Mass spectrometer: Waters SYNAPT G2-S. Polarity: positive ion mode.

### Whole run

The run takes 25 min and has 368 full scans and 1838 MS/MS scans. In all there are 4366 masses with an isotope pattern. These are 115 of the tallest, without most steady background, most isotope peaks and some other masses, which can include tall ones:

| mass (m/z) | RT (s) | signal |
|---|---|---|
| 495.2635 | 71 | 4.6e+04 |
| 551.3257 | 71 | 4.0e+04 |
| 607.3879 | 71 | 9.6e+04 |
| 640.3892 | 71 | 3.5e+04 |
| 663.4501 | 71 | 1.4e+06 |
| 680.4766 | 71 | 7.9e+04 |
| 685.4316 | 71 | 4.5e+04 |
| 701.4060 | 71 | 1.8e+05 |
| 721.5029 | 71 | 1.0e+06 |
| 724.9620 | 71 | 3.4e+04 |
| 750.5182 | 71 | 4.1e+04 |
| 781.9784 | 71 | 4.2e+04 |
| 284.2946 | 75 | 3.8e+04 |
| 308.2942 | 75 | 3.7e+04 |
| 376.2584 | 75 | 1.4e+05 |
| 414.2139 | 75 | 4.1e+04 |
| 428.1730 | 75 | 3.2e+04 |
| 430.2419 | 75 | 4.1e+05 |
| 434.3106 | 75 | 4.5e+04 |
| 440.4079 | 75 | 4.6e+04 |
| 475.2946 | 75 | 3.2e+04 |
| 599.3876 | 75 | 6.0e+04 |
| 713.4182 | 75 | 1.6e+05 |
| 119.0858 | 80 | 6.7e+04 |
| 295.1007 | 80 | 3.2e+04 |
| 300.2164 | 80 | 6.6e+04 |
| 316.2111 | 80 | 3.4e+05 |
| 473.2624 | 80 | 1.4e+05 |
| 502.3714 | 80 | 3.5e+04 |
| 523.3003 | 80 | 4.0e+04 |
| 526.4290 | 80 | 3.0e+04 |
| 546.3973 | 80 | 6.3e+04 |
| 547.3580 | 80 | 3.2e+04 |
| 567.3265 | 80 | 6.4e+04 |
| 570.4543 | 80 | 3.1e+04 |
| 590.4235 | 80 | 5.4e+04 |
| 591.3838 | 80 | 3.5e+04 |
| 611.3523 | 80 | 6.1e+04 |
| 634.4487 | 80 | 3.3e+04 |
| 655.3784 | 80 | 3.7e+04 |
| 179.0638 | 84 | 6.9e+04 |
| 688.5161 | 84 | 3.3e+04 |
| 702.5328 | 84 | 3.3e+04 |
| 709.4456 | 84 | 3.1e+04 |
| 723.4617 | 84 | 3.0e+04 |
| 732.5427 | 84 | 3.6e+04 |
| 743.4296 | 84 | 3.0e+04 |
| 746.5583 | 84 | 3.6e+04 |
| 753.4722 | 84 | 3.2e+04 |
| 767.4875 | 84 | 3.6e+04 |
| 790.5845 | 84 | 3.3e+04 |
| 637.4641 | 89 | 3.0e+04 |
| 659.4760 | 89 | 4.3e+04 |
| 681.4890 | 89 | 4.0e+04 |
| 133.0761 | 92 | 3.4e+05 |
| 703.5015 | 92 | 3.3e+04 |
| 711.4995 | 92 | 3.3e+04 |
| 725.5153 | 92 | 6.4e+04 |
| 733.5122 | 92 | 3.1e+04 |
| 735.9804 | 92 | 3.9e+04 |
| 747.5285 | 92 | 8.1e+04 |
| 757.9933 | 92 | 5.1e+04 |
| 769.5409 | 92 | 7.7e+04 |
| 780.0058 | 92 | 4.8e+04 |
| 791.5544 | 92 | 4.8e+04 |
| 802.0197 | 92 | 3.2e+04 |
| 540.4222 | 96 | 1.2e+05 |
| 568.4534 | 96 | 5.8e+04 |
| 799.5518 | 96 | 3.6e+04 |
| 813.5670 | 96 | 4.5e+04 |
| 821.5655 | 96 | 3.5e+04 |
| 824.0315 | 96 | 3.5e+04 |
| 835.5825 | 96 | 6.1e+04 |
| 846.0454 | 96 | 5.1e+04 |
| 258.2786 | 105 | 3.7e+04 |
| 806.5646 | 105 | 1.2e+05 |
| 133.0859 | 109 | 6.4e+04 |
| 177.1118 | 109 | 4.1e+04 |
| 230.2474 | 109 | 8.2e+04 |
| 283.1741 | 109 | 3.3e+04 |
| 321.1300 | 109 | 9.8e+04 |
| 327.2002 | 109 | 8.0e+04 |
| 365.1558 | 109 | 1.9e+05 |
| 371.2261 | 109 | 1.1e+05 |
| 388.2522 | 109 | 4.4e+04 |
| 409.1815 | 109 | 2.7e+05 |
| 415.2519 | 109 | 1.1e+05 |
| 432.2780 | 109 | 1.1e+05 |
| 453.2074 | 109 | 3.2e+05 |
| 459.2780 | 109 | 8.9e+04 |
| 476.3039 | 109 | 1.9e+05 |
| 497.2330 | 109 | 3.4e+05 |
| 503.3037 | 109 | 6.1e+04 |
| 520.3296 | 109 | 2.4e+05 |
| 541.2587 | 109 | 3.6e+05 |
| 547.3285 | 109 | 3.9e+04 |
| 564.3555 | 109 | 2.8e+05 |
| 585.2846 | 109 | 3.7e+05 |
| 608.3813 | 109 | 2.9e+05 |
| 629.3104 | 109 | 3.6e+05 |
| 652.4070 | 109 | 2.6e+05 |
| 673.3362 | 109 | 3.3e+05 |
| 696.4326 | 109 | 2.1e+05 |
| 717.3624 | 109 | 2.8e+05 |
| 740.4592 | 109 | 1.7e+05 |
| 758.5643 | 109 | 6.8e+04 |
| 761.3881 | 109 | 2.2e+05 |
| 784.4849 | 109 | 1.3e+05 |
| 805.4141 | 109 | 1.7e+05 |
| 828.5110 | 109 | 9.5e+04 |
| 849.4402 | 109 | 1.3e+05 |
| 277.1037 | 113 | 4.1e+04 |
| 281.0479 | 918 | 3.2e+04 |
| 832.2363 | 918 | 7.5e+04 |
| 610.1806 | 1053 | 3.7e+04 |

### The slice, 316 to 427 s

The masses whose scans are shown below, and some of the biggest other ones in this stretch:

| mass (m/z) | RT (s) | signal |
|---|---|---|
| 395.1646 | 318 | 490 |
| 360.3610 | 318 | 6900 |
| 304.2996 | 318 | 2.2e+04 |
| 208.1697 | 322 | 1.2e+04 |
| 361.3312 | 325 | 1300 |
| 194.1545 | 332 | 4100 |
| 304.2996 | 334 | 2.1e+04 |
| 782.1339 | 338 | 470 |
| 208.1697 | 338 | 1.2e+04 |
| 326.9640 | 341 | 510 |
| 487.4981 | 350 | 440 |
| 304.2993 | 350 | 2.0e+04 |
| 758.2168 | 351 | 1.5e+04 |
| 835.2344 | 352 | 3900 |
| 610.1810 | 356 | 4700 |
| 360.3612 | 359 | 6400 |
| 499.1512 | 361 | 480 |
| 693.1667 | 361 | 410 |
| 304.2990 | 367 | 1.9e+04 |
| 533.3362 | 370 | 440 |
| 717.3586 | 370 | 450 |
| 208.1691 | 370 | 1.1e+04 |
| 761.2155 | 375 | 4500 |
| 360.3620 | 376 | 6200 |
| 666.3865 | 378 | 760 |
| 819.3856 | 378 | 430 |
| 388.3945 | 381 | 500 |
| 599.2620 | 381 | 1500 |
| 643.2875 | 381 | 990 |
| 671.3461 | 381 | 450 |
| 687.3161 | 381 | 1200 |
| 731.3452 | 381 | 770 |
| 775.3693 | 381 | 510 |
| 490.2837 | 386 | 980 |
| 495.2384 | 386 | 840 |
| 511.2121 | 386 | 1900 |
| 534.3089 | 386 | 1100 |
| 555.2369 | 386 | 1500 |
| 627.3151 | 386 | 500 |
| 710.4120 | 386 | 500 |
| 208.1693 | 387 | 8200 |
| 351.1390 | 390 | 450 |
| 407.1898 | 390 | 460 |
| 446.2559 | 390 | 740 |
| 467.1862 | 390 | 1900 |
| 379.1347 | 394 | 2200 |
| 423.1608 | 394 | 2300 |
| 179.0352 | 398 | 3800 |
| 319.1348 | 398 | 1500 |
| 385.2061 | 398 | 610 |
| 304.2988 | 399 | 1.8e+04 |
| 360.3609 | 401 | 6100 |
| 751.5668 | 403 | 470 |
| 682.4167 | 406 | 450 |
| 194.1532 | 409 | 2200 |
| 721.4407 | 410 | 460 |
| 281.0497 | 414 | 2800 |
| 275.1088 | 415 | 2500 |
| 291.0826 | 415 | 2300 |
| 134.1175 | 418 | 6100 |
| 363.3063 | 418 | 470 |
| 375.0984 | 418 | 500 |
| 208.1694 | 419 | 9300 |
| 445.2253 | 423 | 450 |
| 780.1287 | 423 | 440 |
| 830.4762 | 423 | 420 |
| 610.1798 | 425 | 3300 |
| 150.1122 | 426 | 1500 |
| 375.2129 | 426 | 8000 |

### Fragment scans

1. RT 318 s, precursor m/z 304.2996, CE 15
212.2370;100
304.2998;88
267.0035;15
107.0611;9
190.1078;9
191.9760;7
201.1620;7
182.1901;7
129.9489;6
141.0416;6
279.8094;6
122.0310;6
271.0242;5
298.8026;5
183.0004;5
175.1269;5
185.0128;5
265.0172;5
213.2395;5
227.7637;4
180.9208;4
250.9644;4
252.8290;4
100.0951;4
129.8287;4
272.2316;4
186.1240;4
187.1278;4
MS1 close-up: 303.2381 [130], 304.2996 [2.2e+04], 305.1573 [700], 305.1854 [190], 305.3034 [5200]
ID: [M]+ of C21H38N; a weak lead is Benzododecinium, CCCCCCCCCCCC[N+](C)(C)Cc1ccccc1 or something close to it. Likely class: Benzene and substituted derivatives.
Peak formulas, by exact mass:
182.1901 C12H24N+ loss of C9H14
212.2370 C14H30N+ loss of C7H8
304.2998 precursor

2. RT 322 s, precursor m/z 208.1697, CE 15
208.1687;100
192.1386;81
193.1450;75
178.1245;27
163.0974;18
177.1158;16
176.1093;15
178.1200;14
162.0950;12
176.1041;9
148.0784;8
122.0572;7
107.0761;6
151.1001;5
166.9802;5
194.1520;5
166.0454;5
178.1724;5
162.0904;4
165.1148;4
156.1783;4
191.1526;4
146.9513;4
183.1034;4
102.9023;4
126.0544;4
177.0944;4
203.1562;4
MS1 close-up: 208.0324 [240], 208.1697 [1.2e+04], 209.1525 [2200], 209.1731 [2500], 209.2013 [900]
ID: Tentative composition C13H22NO+. This scan alone may not settle the call.

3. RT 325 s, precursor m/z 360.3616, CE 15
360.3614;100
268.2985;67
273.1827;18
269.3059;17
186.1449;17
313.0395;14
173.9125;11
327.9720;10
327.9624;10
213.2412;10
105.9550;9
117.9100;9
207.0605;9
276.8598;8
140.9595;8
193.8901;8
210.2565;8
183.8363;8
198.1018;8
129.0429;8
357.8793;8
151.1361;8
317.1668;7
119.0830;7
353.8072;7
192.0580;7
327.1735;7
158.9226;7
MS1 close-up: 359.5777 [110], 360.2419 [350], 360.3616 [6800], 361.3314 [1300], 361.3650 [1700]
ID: [M]+ of C25H46N; a weak lead is Cetalkonium, CCCCCCCCCCCCCCCC[N+](C)(C)Cc1ccccc1 or something close to it.

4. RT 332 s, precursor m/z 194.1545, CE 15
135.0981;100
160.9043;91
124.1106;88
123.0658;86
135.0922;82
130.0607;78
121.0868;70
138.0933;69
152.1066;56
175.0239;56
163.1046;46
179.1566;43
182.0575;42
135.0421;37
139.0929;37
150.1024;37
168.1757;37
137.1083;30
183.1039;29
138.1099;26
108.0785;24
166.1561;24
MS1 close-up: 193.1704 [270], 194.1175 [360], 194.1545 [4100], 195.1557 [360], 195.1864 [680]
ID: Tentative composition C12H20NO+. This scan alone may not settle the call. Much of the strong signal is not assigned to this ion.

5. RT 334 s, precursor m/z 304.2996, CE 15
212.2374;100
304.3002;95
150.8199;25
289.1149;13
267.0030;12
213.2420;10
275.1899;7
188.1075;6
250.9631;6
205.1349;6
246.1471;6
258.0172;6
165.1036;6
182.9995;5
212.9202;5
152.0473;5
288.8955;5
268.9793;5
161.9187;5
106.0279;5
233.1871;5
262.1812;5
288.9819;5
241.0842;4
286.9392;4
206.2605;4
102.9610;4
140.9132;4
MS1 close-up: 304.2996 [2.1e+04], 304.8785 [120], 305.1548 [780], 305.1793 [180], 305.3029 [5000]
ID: [M]+ of C21H38N; a weak lead is Benzododecinium, CCCCCCCCCCCC[N+](C)(C)Cc1ccccc1 or something close to it. Likely class: Benzene and substituted derivatives.
Peak formulas, by exact mass:
212.2374 C14H30N+ loss of C7H8
304.3002 precursor

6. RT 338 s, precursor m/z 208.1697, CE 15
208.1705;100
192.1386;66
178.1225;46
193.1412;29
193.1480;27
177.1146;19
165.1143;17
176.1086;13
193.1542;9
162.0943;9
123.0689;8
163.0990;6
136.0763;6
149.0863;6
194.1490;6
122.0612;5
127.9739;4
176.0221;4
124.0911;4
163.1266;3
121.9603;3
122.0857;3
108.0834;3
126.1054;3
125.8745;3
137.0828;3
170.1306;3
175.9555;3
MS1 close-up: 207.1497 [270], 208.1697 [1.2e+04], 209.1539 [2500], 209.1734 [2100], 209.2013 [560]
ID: Tentative composition C13H22NO+.
Chance of each structure for C13H21NO [M+H]+:
13% CC(C)(C)c1ccc(O)c(C(C)(C)C)n1 (in silico)
87% something else
Peak formulas, by exact mass:
122.0612 C7H8NO+ loss of C6H14
123.0689 C7H9NO+•
136.0763 C8H10NO+ loss of C5H12
165.1143 C10H15NO+•
178.1225 C11H16NO+ loss of C2H6
192.1386 C12H18NO+ loss of CH4
208.1705 precursor

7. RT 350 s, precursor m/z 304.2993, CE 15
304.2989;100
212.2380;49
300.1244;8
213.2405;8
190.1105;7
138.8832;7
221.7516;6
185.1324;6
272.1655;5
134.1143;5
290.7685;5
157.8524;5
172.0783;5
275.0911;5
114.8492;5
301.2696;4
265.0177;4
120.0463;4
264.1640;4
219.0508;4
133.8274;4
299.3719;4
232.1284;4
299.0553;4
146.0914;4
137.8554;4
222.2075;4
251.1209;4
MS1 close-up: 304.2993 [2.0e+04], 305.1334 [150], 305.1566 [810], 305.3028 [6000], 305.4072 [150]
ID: [M]+ of C21H38N; a weak lead is Benzododecinium, CCCCCCCCCCCC[N+](C)(C)Cc1ccccc1 or something close to it.

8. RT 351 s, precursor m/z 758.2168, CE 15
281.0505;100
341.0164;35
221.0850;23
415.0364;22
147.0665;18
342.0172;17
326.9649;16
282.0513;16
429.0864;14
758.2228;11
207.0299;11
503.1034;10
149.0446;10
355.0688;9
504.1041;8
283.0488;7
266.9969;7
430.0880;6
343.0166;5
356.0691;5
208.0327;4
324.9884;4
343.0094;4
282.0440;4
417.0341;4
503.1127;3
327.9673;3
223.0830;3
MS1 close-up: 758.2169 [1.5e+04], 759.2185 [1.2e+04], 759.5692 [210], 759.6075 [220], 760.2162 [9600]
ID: Reads as siloxane background ion.

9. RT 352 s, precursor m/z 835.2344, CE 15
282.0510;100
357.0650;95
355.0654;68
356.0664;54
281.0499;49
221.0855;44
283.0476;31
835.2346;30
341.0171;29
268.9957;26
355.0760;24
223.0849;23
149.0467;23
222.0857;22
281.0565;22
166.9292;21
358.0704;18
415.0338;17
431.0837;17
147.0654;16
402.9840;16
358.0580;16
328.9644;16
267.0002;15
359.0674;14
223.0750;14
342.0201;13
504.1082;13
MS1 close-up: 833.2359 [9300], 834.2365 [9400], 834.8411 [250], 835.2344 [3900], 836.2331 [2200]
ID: Reads as siloxane background ion.

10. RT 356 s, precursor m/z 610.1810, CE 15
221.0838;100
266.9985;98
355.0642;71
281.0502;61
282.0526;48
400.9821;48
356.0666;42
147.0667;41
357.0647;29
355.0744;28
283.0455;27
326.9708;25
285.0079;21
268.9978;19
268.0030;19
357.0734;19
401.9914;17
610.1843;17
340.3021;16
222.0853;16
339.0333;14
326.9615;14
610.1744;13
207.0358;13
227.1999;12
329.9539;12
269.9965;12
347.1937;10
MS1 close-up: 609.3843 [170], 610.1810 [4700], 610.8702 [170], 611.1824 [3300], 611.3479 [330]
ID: Reads as siloxane background ion.

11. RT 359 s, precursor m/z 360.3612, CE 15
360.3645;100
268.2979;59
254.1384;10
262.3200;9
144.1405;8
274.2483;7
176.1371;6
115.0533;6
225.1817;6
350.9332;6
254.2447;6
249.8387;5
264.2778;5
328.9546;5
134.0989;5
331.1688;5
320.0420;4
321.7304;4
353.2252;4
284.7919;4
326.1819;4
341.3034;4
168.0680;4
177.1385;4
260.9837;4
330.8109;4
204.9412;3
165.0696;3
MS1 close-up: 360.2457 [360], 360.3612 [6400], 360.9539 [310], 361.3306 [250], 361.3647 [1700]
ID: Composition C25H46N+; not identified further.

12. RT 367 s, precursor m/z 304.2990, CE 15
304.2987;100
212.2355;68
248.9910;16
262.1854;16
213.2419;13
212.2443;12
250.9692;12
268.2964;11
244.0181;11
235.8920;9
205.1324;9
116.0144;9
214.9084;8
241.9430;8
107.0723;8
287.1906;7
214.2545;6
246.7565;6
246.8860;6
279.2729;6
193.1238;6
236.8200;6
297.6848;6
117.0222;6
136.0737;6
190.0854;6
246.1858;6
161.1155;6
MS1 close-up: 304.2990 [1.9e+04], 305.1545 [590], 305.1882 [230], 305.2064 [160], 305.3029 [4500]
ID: Tentative composition C21H38N+.

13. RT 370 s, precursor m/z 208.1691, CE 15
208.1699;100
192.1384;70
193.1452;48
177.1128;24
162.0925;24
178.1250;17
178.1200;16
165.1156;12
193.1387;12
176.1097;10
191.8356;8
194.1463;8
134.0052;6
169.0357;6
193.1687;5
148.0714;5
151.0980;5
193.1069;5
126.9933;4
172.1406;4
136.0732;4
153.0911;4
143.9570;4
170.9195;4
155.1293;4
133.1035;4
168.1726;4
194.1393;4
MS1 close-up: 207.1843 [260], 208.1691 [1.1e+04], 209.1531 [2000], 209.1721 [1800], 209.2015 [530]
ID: Tentative composition C13H22NO+. This scan alone may not settle the call.
Peak formulas, by exact mass:
165.1156 C10H15NO+•
192.1384 C12H18NO+ loss of CH4
193.1452 C12H19NO+•
208.1699 precursor

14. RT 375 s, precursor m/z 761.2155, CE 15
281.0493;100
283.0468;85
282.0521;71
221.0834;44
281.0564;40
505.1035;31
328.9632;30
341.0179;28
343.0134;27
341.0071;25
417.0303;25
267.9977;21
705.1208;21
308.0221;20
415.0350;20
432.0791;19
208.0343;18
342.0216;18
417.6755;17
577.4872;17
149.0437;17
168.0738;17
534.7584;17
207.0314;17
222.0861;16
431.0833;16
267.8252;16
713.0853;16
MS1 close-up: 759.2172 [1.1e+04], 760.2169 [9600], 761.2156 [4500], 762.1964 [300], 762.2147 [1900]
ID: Reads as siloxane background ion. This scan alone may not settle the call.

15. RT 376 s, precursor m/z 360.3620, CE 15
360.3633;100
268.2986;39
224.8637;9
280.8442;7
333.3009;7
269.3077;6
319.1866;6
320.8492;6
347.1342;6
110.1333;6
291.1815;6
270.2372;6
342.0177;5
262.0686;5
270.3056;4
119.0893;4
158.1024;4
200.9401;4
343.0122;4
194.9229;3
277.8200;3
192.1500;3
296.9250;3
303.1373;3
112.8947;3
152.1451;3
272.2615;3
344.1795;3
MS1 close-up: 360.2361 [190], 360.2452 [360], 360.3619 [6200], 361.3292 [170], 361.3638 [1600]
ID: [M]+ of C25H46N; a weak lead is Cetalkonium, CCCCCCCCCCCCCCCC[N+](C)(C)Cc1ccccc1 or something close to it.

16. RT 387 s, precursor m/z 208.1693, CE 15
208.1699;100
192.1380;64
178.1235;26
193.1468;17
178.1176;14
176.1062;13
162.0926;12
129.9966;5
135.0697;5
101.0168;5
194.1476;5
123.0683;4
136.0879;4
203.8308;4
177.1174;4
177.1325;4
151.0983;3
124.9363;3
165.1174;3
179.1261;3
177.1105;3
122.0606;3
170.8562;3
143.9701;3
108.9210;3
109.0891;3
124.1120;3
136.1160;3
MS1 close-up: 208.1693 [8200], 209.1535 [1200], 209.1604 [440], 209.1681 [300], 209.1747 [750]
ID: Tentative composition C13H22NO+.
Chance of each structure for C13H21NO [M+H]+:
19% 3,6-ditert-butyl-1H-pyridin-2-one, CC(C)(C)c1ccc(C(C)(C)C)c(=O)[nH]1
4% 2,6-ditert-butyl-1H-pyridin-4-one, CC(C)(C)c1cc(=O)cc(C(C)(C)C)[nH]1
77% something else
Peak formulas, by exact mass:
122.0606 C7H8NO+ loss of C6H14
124.1120 C8H14N+ loss of C5H8O
178.1235 C11H16NO+ loss of C2H6
192.1380 C12H18NO+ loss of CH4
193.1468 C12H19NO+•
208.1699 precursor

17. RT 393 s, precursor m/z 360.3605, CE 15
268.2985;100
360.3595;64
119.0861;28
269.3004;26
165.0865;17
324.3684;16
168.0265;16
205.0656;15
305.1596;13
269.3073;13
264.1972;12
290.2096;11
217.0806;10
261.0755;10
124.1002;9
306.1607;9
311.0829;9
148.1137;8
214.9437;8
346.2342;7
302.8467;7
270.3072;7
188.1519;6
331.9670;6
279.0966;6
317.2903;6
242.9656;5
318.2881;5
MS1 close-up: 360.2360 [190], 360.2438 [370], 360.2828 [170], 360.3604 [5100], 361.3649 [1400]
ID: Fragments with one fitting formula: 119.0861 C9H11+. Candidate ion formulas, none certain: C25H46N+, score 0.11. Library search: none.

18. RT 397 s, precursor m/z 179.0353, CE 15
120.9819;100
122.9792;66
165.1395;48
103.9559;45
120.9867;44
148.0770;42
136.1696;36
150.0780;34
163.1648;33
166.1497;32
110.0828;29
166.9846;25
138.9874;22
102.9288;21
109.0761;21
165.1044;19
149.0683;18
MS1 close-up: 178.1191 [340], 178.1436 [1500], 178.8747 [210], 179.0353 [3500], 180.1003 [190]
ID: No formula scored well. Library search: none.

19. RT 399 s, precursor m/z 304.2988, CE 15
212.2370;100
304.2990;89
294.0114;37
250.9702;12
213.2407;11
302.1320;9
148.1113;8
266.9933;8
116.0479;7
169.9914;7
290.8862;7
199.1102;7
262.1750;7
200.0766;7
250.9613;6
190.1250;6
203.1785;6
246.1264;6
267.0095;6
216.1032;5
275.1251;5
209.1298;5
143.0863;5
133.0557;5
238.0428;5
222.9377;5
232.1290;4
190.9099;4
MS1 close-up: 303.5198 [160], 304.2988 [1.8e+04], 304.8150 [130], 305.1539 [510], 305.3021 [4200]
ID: [M]+ of C21H38N; a weak lead is Benzododecinium, CCCCCCCCCCCC[N+](C)(C)Cc1ccccc1 or something close to it. Likely class: Benzene and substituted derivatives.
Peak formulas, by exact mass:
148.1113 C10H14N+ loss of C11H24
203.1785 C15H23+ loss of C6H15N
212.2370 C14H30N+ loss of C7H8
304.2990 precursor

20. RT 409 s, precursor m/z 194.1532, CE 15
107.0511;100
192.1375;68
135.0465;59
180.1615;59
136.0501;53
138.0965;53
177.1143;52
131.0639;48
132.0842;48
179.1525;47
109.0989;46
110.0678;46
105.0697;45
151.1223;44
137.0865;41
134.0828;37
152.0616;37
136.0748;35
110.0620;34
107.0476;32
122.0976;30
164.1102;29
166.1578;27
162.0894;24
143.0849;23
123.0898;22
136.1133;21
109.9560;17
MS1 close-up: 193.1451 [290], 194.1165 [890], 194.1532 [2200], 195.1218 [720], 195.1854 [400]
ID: Tentative composition C12H20NO+. Much of the strong signal is not assigned to this ion. The spectrum may be mixed.

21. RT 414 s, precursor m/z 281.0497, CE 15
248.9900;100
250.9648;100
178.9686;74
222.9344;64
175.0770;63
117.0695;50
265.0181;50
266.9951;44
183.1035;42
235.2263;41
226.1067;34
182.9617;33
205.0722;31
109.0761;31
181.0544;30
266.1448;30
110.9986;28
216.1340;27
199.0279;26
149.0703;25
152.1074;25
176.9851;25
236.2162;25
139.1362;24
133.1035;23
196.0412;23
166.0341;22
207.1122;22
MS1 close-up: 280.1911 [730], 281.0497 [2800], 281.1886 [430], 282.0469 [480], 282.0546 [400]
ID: No formula scored well. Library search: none.

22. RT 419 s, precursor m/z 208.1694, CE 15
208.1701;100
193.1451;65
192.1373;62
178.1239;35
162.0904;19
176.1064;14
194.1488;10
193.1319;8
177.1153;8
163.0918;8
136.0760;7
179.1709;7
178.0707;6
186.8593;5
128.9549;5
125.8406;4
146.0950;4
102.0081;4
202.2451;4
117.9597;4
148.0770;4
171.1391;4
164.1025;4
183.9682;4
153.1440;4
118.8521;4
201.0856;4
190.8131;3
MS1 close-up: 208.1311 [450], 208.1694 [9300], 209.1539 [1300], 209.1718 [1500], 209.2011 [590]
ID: Ion C13H22NO+, likely [M+H]+ of C13H21NO; structure open. This scan alone may not settle the call.
Peak formulas, by exact mass:
136.0760 C8H10NO+ loss of C5H12
178.1239 C11H16NO+ loss of C2H6
192.1373 C12H18NO+ loss of CH4
193.1451 C12H19NO+•
208.1701 precursor

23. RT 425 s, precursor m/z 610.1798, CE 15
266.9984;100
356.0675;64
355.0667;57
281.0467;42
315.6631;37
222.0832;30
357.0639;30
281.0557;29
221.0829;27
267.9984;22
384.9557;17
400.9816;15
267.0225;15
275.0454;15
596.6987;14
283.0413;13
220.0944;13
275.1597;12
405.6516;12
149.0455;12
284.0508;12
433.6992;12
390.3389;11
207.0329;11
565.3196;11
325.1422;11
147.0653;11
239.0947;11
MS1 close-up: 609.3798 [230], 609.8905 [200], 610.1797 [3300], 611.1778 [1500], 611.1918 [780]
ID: Reads as siloxane background ion. This scan alone may not settle the call.

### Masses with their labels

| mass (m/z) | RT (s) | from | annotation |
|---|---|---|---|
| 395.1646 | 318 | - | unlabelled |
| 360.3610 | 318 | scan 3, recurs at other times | tentatively Cetalkonium or an isomer, C25H46N [M]+, usually a lab contaminant (perhaps background, or a peak's tail) |
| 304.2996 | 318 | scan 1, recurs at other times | tentatively Benzododecinium or an isomer, C21H38N [M]+, usually a lab contaminant (perhaps background, or a peak's tail) |
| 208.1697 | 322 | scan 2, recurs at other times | tentatively C13H22NO+ (perhaps background, or a peak's tail) |
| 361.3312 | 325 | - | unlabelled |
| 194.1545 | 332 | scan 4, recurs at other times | tentatively C12H20NO+ (the spectrum may be mixed) (perhaps background, or a peak's tail) |
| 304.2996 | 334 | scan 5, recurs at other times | tentatively Benzododecinium or an isomer, C21H38N [M]+, usually a lab contaminant (perhaps background, or a peak's tail) |
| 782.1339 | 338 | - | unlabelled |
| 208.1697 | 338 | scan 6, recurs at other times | tentatively C13H22NO+ (perhaps background, or a peak's tail) |
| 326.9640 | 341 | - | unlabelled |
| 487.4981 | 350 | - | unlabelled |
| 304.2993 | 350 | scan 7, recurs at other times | tentatively Benzododecinium or an isomer, C21H38N [M]+, usually a lab contaminant (perhaps background, or a peak's tail) |
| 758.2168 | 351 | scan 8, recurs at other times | probably a siloxane background ion (perhaps background, or a peak's tail) |
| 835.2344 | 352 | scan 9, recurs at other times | probably a siloxane background ion (perhaps background, or a peak's tail) |
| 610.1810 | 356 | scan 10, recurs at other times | probably a siloxane background ion (perhaps background, or a peak's tail) |
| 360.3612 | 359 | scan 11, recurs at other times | probably C25H46N+ (perhaps background, or a peak's tail) |
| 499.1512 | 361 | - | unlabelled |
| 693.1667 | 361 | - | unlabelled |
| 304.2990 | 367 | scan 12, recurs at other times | tentatively C21H38N+ (perhaps background, or a peak's tail) |
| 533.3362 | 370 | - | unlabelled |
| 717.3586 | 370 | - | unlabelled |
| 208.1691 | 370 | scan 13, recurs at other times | tentatively C13H22NO+ (perhaps background, or a peak's tail) |
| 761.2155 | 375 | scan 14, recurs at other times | probably a siloxane background ion (perhaps background, or a peak's tail) |
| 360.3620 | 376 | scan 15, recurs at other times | tentatively Cetalkonium or an isomer, C25H46N [M]+, usually a lab contaminant (perhaps background, or a peak's tail) |
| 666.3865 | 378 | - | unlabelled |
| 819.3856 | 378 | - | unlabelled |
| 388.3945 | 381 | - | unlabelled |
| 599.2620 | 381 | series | likely a PEG-type polymer or detergent, in a series 44.026 Da apart in neutral mass |
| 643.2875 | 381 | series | likely a PEG-type polymer or detergent, in a series 44.026 Da apart in neutral mass |
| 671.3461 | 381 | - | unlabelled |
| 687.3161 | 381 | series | likely a PEG-type polymer or detergent, in a series 44.026 Da apart in neutral mass |
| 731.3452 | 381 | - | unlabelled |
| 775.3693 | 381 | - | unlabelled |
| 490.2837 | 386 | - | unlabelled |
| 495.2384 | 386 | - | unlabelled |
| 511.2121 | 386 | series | likely a PEG-type polymer or detergent, in a series 44.026 Da apart in neutral mass |
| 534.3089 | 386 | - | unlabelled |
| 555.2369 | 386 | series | likely a PEG-type polymer or detergent, in a series 44.026 Da apart in neutral mass |
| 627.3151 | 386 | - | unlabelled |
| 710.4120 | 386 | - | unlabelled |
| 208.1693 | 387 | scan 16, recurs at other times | tentatively C13H22NO+ (perhaps background, or a peak's tail) |
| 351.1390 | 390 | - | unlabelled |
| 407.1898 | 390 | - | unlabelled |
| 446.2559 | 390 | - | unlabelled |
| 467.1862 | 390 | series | likely a PEG-type polymer or detergent, in a series 44.026 Da apart in neutral mass |
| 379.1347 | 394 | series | likely a PEG-type polymer or detergent, in a series 44.026 Da apart in neutral mass |
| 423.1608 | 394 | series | likely a PEG-type polymer or detergent, in a series 44.026 Da apart in neutral mass |
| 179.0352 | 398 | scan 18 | unlabelled |
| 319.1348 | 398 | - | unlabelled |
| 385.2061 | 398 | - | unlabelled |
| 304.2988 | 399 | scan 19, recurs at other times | tentatively Benzododecinium or an isomer, C21H38N [M]+, usually a lab contaminant (perhaps background, or a peak's tail) |
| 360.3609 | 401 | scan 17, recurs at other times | unlabelled (perhaps background, or a peak's tail) |
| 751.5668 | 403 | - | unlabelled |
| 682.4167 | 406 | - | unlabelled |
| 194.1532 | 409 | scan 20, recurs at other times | tentatively C12H20NO+ (the spectrum may be mixed) (perhaps background, or a peak's tail) |
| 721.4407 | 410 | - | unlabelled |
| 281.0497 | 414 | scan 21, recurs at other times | unlabelled (perhaps background, or a peak's tail) |
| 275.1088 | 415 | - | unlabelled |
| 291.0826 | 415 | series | likely a PEG-type polymer or detergent, in a series 44.026 Da apart in neutral mass |
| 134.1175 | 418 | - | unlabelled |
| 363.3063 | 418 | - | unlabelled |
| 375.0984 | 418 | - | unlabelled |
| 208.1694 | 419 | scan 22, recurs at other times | probably C13H21NO [M+H]+ (perhaps background, or a peak's tail) |
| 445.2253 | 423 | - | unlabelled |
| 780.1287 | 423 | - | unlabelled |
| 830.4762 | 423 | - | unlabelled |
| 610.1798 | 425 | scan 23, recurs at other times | probably a siloxane background ion (perhaps background, or a peak's tail) |
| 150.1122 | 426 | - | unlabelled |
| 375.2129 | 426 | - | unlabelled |